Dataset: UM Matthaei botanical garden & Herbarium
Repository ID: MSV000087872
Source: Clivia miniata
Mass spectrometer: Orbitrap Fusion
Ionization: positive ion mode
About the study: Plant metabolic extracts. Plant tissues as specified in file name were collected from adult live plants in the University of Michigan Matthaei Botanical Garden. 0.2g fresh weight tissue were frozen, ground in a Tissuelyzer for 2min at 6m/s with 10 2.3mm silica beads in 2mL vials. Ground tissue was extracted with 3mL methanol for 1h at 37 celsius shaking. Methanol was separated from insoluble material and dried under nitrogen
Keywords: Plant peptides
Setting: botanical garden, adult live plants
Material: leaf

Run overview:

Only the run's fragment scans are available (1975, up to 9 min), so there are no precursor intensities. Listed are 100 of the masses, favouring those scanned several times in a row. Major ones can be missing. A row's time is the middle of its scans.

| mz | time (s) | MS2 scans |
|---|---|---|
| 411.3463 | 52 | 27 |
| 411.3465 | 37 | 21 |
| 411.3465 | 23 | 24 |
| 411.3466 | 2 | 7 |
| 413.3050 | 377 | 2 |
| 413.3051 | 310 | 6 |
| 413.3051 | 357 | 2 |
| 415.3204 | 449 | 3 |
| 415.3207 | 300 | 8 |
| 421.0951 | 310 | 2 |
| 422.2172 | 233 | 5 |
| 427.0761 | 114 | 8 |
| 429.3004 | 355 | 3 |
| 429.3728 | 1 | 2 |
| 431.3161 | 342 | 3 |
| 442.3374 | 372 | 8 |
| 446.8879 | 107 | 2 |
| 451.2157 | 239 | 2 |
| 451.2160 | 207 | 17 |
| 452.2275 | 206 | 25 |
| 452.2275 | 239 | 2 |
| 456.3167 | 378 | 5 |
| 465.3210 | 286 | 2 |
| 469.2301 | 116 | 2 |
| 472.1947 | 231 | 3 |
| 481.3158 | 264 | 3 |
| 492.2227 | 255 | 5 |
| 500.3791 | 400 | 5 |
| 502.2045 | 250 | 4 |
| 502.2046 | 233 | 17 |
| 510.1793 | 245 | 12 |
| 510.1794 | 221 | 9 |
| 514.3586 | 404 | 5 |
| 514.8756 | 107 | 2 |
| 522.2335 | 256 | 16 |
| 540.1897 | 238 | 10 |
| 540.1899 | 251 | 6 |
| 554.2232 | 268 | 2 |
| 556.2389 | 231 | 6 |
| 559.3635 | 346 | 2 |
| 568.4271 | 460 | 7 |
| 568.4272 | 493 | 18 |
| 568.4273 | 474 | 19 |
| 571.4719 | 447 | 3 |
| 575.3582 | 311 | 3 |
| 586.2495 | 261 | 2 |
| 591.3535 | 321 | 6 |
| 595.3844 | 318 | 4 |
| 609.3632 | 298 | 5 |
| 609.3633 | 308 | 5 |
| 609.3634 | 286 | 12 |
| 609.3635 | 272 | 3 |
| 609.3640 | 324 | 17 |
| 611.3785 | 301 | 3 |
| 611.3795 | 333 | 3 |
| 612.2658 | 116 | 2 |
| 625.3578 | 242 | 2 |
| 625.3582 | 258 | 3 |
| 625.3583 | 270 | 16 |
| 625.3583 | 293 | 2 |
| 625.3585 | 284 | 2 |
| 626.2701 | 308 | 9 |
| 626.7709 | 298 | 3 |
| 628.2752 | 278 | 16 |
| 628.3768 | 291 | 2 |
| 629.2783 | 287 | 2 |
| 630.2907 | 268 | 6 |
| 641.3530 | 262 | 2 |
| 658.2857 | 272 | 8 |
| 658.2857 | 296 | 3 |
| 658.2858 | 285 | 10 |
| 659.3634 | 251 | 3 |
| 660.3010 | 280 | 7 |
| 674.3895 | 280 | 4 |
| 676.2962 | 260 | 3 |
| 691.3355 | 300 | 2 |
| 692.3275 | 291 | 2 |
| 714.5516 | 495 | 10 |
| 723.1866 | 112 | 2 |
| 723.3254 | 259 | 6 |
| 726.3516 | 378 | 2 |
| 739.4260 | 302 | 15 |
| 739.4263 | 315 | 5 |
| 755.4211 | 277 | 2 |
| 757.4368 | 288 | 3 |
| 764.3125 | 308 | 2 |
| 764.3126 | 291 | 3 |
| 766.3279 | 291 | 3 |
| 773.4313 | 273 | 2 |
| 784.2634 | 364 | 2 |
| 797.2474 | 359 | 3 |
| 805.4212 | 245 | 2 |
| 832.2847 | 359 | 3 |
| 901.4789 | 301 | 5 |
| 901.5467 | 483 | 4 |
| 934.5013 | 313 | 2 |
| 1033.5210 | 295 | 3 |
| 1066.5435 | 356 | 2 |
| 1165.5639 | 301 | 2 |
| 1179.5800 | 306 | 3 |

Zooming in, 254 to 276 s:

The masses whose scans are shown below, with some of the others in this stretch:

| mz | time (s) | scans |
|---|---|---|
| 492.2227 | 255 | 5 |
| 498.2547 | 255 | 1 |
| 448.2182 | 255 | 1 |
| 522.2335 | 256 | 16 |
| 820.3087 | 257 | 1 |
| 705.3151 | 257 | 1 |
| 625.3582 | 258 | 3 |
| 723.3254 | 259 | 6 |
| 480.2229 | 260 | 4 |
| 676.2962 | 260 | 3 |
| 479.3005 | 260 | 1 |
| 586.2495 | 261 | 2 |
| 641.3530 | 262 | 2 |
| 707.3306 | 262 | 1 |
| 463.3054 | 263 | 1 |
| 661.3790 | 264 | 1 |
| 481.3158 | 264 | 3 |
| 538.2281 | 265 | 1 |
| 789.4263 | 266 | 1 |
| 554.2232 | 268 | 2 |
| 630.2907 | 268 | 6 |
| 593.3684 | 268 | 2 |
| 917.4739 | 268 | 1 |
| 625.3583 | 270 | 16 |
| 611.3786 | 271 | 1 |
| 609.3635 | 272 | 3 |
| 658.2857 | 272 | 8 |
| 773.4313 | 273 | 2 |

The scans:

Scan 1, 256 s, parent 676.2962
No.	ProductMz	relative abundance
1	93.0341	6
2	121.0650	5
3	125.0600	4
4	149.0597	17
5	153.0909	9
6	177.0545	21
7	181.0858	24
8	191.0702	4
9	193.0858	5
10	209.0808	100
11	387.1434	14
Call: Likely formula C34H42O13 ([M+NH4]+, ion C34H46NO13+). (p = 0.82).
Assigned peaks:
93.0341 C6H5O+
121.0650 C8H9O+
125.0600 C7H9O2+
149.0597 C9H9O2+
153.0909 C9H13O2+
177.0545 C10H9O3+
181.0858 C10H13O3+
191.0702 C11H11O3+
193.0858 C11H13O3+
209.0808 C11H13O4+
387.1434 C21H23O7+

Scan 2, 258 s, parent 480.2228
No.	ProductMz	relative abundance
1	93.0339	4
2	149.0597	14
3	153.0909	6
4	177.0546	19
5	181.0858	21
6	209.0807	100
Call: Likely formula C24H30O9 ([M+NH4]+, ion C24H34NO9+). (p = 0.97).
Assigned peaks:
93.0339 C6H5O+
149.0597 C9H9O2+
153.0909 C9H13O2+
177.0546 C10H9O3+
181.0858 C10H13O3+
209.0807 C11H13O4+

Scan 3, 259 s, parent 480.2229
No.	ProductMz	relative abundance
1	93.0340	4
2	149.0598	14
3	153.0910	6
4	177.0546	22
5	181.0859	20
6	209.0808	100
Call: Likely formula C24H30O9 ([M+NH4]+, ion C24H34NO9+). (p = 0.97).
Assigned peaks:
93.0340 C6H5O+
149.0598 C9H9O2+
153.0910 C9H13O2+
177.0546 C10H9O3+
181.0859 C10H13O3+
209.0808 C11H13O4+

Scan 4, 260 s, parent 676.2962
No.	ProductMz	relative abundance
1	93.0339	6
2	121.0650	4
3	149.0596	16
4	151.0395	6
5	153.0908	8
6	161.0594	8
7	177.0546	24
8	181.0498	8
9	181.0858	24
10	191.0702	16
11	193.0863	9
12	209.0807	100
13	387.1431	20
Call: Likely formula C34H42O13 ([M+NH4]+, ion C34H46NO13+). (p = 0.80).
Assigned peaks:
93.0339 C6H5O+
121.0650 C8H9O+
149.0596 C9H9O2+
151.0395 C8H7O3+
153.0908 C9H13O2+
161.0594 C10H9O2+
177.0546 C10H9O3+
181.0498 C9H9O4+
181.0858 C10H13O3+
191.0702 C11H11O3+
193.0863 C11H13O3+
209.0807 C11H13O4+
387.1431 C21H23O7+

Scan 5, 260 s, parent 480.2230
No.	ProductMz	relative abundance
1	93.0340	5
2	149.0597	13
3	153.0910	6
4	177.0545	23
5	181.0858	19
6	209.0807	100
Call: Likely formula C24H30O9 ([M+NH4]+, ion C24H34NO9+). (p = 0.97).
Assigned peaks:
93.0340 C6H5O+
149.0597 C9H9O2+
153.0910 C9H13O2+
177.0545 C10H9O3+
181.0858 C10H13O3+
209.0807 C11H13O4+

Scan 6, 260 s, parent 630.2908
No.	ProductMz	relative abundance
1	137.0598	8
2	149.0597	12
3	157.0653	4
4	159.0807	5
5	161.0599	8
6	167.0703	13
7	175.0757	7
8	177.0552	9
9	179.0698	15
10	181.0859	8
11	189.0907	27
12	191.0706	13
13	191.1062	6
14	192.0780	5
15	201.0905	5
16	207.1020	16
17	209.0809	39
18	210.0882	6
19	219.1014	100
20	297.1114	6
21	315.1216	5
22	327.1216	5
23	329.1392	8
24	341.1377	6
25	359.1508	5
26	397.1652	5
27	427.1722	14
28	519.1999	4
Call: Likely formula C33H40O11 ([M+NH4]+, ion C33H44NO11+). (p = 0.96).
Assigned peaks:
137.0598 C8H9O2+
149.0597 C9H9O2+
157.0653 C11H9O+
159.0807 C11H11O+
161.0599 C10H9O2+
167.0703 C9H11O3+
175.0757 C11H11O2+
177.0552 C10H9O3+
179.0698 C10H11O3+
181.0859 C10H13O3+
189.0907 C12H13O2+
191.0706 C11H11O3+
191.1062 C12H15O2+
201.0905 C13H13O2+
207.1020 C12H15O3+
209.0809 C11H13O4+
219.1014 C13H15O3+
297.1114 C18H17O4+
315.1216 C18H19O5+
327.1216 C19H19O5+
329.1392 C19H21O5+
341.1377 C20H21O5+
359.1508 C20H23O6+
397.1652 C23H25O6+
519.1999 C30H31O8+

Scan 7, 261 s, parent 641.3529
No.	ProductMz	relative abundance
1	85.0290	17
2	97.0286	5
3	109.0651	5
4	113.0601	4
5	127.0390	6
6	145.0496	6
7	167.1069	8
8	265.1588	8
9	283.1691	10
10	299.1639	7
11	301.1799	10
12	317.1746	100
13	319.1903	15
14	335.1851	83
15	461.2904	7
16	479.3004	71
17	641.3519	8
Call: Composition C33H53O12+; not identified further. (p = 0.97).
Assigned peaks:
85.0290 C4H5O2+
97.0286 C5H5O2+
109.0651 C7H9O+
113.0601 C6H9O2+
127.0390 C6H7O3+
145.0496 C6H9O4+
167.1069 C10H15O2+
265.1588 C19H21O+
283.1691 C19H23O2+
299.1639 C19H23O3+
301.1799 C19H25O3+
317.1746 C19H25O4+
319.1903 C19H27O4+
335.1851 C19H27O5+
461.2904 C27H41O6+ (loss of C6H12O6)
479.3004 C27H43O7+ (loss of C6H10O5)
641.3519 C33H53O12+ precursor

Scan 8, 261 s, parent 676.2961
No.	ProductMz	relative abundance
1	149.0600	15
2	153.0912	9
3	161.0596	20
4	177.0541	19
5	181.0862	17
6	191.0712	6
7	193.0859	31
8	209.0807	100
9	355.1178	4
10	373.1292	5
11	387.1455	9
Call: Likely formula C34H42O13 ([M+NH4]+, ion C34H46NO13+). (p = 0.79).
Assigned peaks:
149.0600 C9H9O2+
153.0912 C9H13O2+
161.0596 C10H9O2+
177.0541 C10H9O3+
181.0862 C10H13O3+
191.0712 C11H11O3+
193.0859 C11H13O3+
209.0807 C11H13O4+
355.1178 C20H19O6+
373.1292 C20H21O7+
387.1455 C21H23O7+

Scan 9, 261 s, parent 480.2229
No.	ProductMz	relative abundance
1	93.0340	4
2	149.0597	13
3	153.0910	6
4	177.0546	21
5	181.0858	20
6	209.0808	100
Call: Likely formula C24H30O9 ([M+NH4]+, ion C24H34NO9+). (p = 0.96).
Assigned peaks:
93.0340 C6H5O+
149.0597 C9H9O2+
153.0910 C9H13O2+
177.0546 C10H9O3+
181.0858 C10H13O3+
209.0808 C11H13O4+

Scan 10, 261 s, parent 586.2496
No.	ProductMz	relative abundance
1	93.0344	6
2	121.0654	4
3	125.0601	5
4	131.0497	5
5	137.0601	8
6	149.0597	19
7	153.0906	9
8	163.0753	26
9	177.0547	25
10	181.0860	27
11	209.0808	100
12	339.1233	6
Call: [M+NH4]+ of C27H36O13; a weak lead is Citrusin B, COc1cc(C(O)C(CO)Oc2c(OC)cc(C=CCO)cc2OC)ccc1OC1OC(CO)C(O)C(O)C1O or something close to it. (p = 0.52).
Assigned peaks:
93.0344 C6H5O+
121.0654 C8H9O+
125.0601 C7H9O2+
131.0497 C9H7O+
137.0601 C8H9O2+
149.0597 C9H9O2+
153.0906 C9H13O2+
163.0753 C10H11O2+
177.0547 C10H9O3+
181.0860 C10H13O3+
209.0808 C11H13O4+
Possible structures for C27H36O13 [M+NH4]+ (probability):
Citrusin B, COc1cc(C(O)C(CO)Oc2c(OC)cc(C=CCO)cc2OC)ccc1OC1OC(CO)C(O)C(O)C1O: 0.30
Guaiacylglycerol beta-sinapyl ether 7-O-glucoside, COc1cc(C(OC2OC(CO)C(O)C(O)C2O)C(CO)Oc2c(OC)cc(C=CCO)cc2OC)ccc1O: 0.11
COc1cc(C(O)C(CO)Oc2c(OC)cc(C=CCOC3OC(CO)C(O)C(O)C3O)cc2OC)ccc1O: 0.03
none of these: 0.56

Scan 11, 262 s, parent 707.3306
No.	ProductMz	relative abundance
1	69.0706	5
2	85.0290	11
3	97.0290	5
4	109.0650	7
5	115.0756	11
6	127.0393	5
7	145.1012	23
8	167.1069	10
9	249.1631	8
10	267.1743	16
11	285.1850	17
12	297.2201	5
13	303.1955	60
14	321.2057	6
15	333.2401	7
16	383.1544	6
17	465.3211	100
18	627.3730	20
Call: Tentative composition C33H55O14S+. Another ion of the same compound would help confirm this. (p = 0.63).
Assigned peaks:
69.0706 C5H9+
85.0290 C4H5O2+
97.0290 C5H5O2+
109.0650 C7H9O+
115.0756 C6H11O2+
127.0393 C6H7O3+
145.1012 C11H13+
167.1069 C10H15O2+
249.1631 C19H21+
267.1743 C19H23O+
285.1850 C19H25O2+
297.2201 C21H29O+
303.1955 C19H27O3+
321.2057 C19H29O4+
627.3730 C33H55O11+ (loss of SO3)

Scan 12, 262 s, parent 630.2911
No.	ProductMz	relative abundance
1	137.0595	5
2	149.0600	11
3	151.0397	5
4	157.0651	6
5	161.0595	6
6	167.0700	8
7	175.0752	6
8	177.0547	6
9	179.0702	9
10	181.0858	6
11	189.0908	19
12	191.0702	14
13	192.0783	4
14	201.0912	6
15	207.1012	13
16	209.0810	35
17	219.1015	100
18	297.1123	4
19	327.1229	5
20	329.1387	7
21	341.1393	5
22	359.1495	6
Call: Likely formula C33H40O11 ([M+NH4]+, ion C33H44NO11+). (p = 0.96).
Assigned peaks:
137.0595 C8H9O2+
149.0600 C9H9O2+
151.0397 C8H7O3+
157.0651 C11H9O+
161.0595 C10H9O2+
167.0700 C9H11O3+
175.0752 C11H11O2+
177.0547 C10H9O3+
179.0702 C10H11O3+
181.0858 C10H13O3+
189.0908 C12H13O2+
191.0702 C11H11O3+
201.0912 C13H13O2+
207.1012 C12H15O3+
209.0810 C11H13O4+
219.1015 C13H15O3+
297.1123 C18H17O4+
327.1229 C19H19O5+
329.1387 C19H21O5+
341.1393 C20H21O5+
359.1495 C20H23O6+

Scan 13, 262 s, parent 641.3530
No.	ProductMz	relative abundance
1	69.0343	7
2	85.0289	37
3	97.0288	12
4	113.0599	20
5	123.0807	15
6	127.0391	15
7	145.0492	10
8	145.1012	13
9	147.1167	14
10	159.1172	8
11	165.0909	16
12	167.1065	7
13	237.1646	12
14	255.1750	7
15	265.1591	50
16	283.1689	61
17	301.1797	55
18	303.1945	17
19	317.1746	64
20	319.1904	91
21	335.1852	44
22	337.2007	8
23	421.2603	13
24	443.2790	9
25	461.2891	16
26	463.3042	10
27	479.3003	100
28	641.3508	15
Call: Likely formula C33H52O12 ([M+H]+, ion C33H53O12+). (p = 0.92). Likely class: Steroids and steroid derivatives.
Assigned peaks:
69.0343 C4H5O+
85.0289 C4H5O2+
97.0288 C5H5O2+
113.0599 C6H9O2+
123.0807 C8H11O+
127.0391 C6H7O3+
145.0492 C6H9O4+
145.1012 C11H13+
147.1167 C11H15+
159.1172 C12H15+
165.0909 C10H13O2+
167.1065 C10H15O2+
237.1646 C18H21+
255.1750 C18H23O+
265.1591 C19H21O+
283.1689 C19H23O2+
301.1797 C19H25O3+
303.1945 C19H27O3+
317.1746 C19H25O4+
319.1904 C19H27O4+
335.1852 C19H27O5+
337.2007 C19H29O5+
421.2603 C24H37O6+
443.2790 C27H39O5+ (loss of C6H14O7)
461.2891 C27H41O6+ (loss of C6H12O6)
463.3042 C27H43O6+ (loss of C6H10O6)
479.3003 C27H43O7+ (loss of C6H10O5)
641.3508 C33H53O12+ precursor

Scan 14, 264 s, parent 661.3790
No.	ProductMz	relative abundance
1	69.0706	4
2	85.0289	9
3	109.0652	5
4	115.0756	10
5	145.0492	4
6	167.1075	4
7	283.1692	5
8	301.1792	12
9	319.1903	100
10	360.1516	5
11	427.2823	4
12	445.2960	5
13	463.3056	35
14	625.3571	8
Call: Composition C33H57O13+; not identified further. Another ion of the same compound would help confirm this. (p = 0.91).
Assigned peaks:
69.0706 C5H9+
85.0289 C4H5O2+
109.0652 C7H9O+
115.0756 C6H11O2+
145.0492 C6H9O4+
167.1075 C10H15O2+
283.1692 C19H23O2+
301.1792 C19H25O3+
319.1903 C19H27O4+
463.3056 C27H43O6+ (loss of C6H14O7)
625.3571 C33H53O11+ (loss of 2 H2O)

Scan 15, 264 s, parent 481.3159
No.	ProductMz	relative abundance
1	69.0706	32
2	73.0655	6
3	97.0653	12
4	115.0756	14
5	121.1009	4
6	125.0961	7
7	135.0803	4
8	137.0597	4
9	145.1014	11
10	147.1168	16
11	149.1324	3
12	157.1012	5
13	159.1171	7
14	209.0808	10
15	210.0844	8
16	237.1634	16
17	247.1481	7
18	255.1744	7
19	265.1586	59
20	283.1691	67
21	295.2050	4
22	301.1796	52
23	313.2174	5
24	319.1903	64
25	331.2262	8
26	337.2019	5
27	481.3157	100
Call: Likely formula C27H44O7 ([M+H]+, ion C27H45O7+). (p = 0.89).
Assigned peaks:
69.0706 C5H9+
73.0655 C4H9O+
97.0653 C6H9O+
115.0756 C6H11O2+
121.1009 C9H13+
125.0961 C8H13O+
135.0803 C9H11O+
137.0597 C8H9O2+
145.1014 C11H13+
147.1168 C11H15+
149.1324 C11H17+
157.1012 C12H13+
159.1171 C12H15+
209.0808 C11H13O4+
237.1634 C18H21+
247.1481 C19H19+
255.1744 C18H23O+
319.1903 C19H27O4+ (loss of C8H18O3)
331.2262 C21H31O3+ (loss of C6H14O4)
337.2019 C19H29O5+ (loss of C8H16O2)
481.3157 C27H45O7+ precursor

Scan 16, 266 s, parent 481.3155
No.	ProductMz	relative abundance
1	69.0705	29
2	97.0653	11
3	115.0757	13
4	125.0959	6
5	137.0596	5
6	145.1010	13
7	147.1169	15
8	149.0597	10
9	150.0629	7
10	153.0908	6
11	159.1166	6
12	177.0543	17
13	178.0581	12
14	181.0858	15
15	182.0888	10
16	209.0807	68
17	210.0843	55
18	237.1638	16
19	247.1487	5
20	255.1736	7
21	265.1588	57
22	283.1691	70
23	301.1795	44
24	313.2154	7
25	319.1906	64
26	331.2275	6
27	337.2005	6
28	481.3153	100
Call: Likely formula C27H44O7 ([M+H]+, ion C27H45O7+). (p = 0.88).
Assigned peaks:
69.0705 C5H9+
97.0653 C6H9O+
115.0757 C6H11O2+
125.0959 C8H13O+
137.0596 C8H9O2+
145.1010 C11H13+
147.1169 C11H15+
149.0597 C9H9O2+
153.0908 C9H13O2+
159.1166 C12H15+
177.0543 C10H9O3+
181.0858 C10H13O3+
209.0807 C11H13O4+
237.1638 C18H21+
247.1487 C19H19+
255.1736 C18H23O+
319.1906 C19H27O4+ (loss of C8H18O3)
331.2275 C21H31O3+ (loss of C6H14O4)
337.2005 C19H29O5+ (loss of C8H16O2)
481.3153 C27H45O7+ precursor

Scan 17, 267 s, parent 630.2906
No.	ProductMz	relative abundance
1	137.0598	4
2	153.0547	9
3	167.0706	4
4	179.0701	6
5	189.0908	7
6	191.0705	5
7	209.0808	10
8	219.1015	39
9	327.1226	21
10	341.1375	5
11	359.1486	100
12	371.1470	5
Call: Likely formula C33H40O11 ([M+NH4]+, ion C33H44NO11+). (p = 0.99).
Assigned peaks:
137.0598 C8H9O2+
153.0547 C8H9O3+
167.0706 C9H11O3+
179.0701 C10H11O3+
189.0908 C12H13O2+
191.0705 C11H11O3+
209.0808 C11H13O4+
219.1015 C13H15O3+
327.1226 C19H19O5+
341.1375 C20H21O5+
359.1486 C20H23O6+

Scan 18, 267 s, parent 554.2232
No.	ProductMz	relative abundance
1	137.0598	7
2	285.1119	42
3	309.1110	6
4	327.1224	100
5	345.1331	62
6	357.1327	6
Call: Likely formula C26H32O12 ([M+NH4]+, ion C26H36NO12+). (p = 1.00).
Assigned peaks:
137.0598 C8H9O2+
285.1119 C17H17O4+
327.1224 C19H19O5+
345.1331 C19H21O6+
357.1327 C20H21O6+ (loss of C6H15NO6)

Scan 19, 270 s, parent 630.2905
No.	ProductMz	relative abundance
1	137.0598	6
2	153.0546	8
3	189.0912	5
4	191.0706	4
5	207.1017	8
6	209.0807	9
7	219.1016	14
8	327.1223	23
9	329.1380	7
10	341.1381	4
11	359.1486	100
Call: Likely formula C33H40O11 ([M+NH4]+, ion C33H44NO11+). (p = 0.98).
Assigned peaks:
137.0598 C8H9O2+
153.0546 C8H9O3+
189.0912 C12H13O2+
191.0706 C11H11O3+
207.1017 C12H15O3+
209.0807 C11H13O4+
219.1016 C13H15O3+
327.1223 C19H19O5+
329.1380 C19H21O5+
341.1381 C20H21O5+
359.1486 C20H23O6+

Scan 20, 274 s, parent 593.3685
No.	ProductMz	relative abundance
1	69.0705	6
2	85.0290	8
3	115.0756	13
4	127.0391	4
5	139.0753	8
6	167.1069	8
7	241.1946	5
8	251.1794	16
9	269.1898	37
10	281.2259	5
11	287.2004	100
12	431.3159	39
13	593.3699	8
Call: Likely formula C33H52O9 ([M+H]+, ion C33H53O9+). (p = 0.74).
Assigned peaks:
69.0705 C5H9+
85.0290 C4H5O2+
115.0756 C6H11O2+
127.0391 C6H7O3+
139.0753 C8H11O2+
167.1069 C10H15O2+
241.1946 C18H25+
251.1794 C19H23+
269.1898 C19H25O+
281.2259 C21H29+
287.2004 C19H27O2+
431.3159 C27H43O4+ (loss of C6H10O5)
593.3699 C33H53O9+ precursor

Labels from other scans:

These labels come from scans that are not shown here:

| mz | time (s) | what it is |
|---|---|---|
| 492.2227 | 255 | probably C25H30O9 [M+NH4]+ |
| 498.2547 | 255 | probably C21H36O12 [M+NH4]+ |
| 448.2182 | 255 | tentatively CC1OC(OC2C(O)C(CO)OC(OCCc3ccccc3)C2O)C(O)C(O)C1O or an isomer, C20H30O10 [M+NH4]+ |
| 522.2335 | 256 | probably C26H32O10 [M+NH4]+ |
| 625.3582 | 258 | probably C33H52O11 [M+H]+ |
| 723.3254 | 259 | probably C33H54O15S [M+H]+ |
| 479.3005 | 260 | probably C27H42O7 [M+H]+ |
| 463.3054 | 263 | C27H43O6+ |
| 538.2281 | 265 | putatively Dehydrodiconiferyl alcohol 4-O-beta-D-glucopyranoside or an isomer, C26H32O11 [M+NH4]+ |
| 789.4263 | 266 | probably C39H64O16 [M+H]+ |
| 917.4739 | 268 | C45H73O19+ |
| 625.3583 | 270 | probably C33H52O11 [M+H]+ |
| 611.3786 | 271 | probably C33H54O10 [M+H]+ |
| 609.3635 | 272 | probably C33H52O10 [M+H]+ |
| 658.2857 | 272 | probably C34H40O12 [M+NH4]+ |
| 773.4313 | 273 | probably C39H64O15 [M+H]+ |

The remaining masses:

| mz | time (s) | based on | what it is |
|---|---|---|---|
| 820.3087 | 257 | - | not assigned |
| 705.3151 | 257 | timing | probably [M+H-H2O]+ of the molecule that gives 723.3254 (C33H54O15S) |
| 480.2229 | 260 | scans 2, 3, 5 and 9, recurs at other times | probably C24H30O9 [M+NH4]+ (perhaps background, or a peak's tail) |
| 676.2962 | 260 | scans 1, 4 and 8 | probably C34H42O13 [M+NH4]+ |
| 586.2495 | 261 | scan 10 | tentatively Citrusin B or an isomer, C27H36O13 [M+NH4]+ |
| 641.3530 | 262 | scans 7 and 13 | probably C33H52O12 [M+H]+ |
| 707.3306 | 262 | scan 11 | tentatively C33H55O14S+ |
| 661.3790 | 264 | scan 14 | probably C33H57O13+ |
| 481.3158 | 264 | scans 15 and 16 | probably C27H44O7 [M+H]+ |
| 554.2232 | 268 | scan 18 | probably C26H32O12 [M+NH4]+ |
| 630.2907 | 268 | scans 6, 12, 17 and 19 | probably C33H40O11 [M+NH4]+ |
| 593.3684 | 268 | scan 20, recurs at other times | probably C33H52O9 [M+H]+ (perhaps background, or a peak's tail) |

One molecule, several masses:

- At 259 s, 2 masses probably come from one molecule, C33H54O15S: 723.3254 [M+H]+ and 705.3151 [M+H-H2O]+.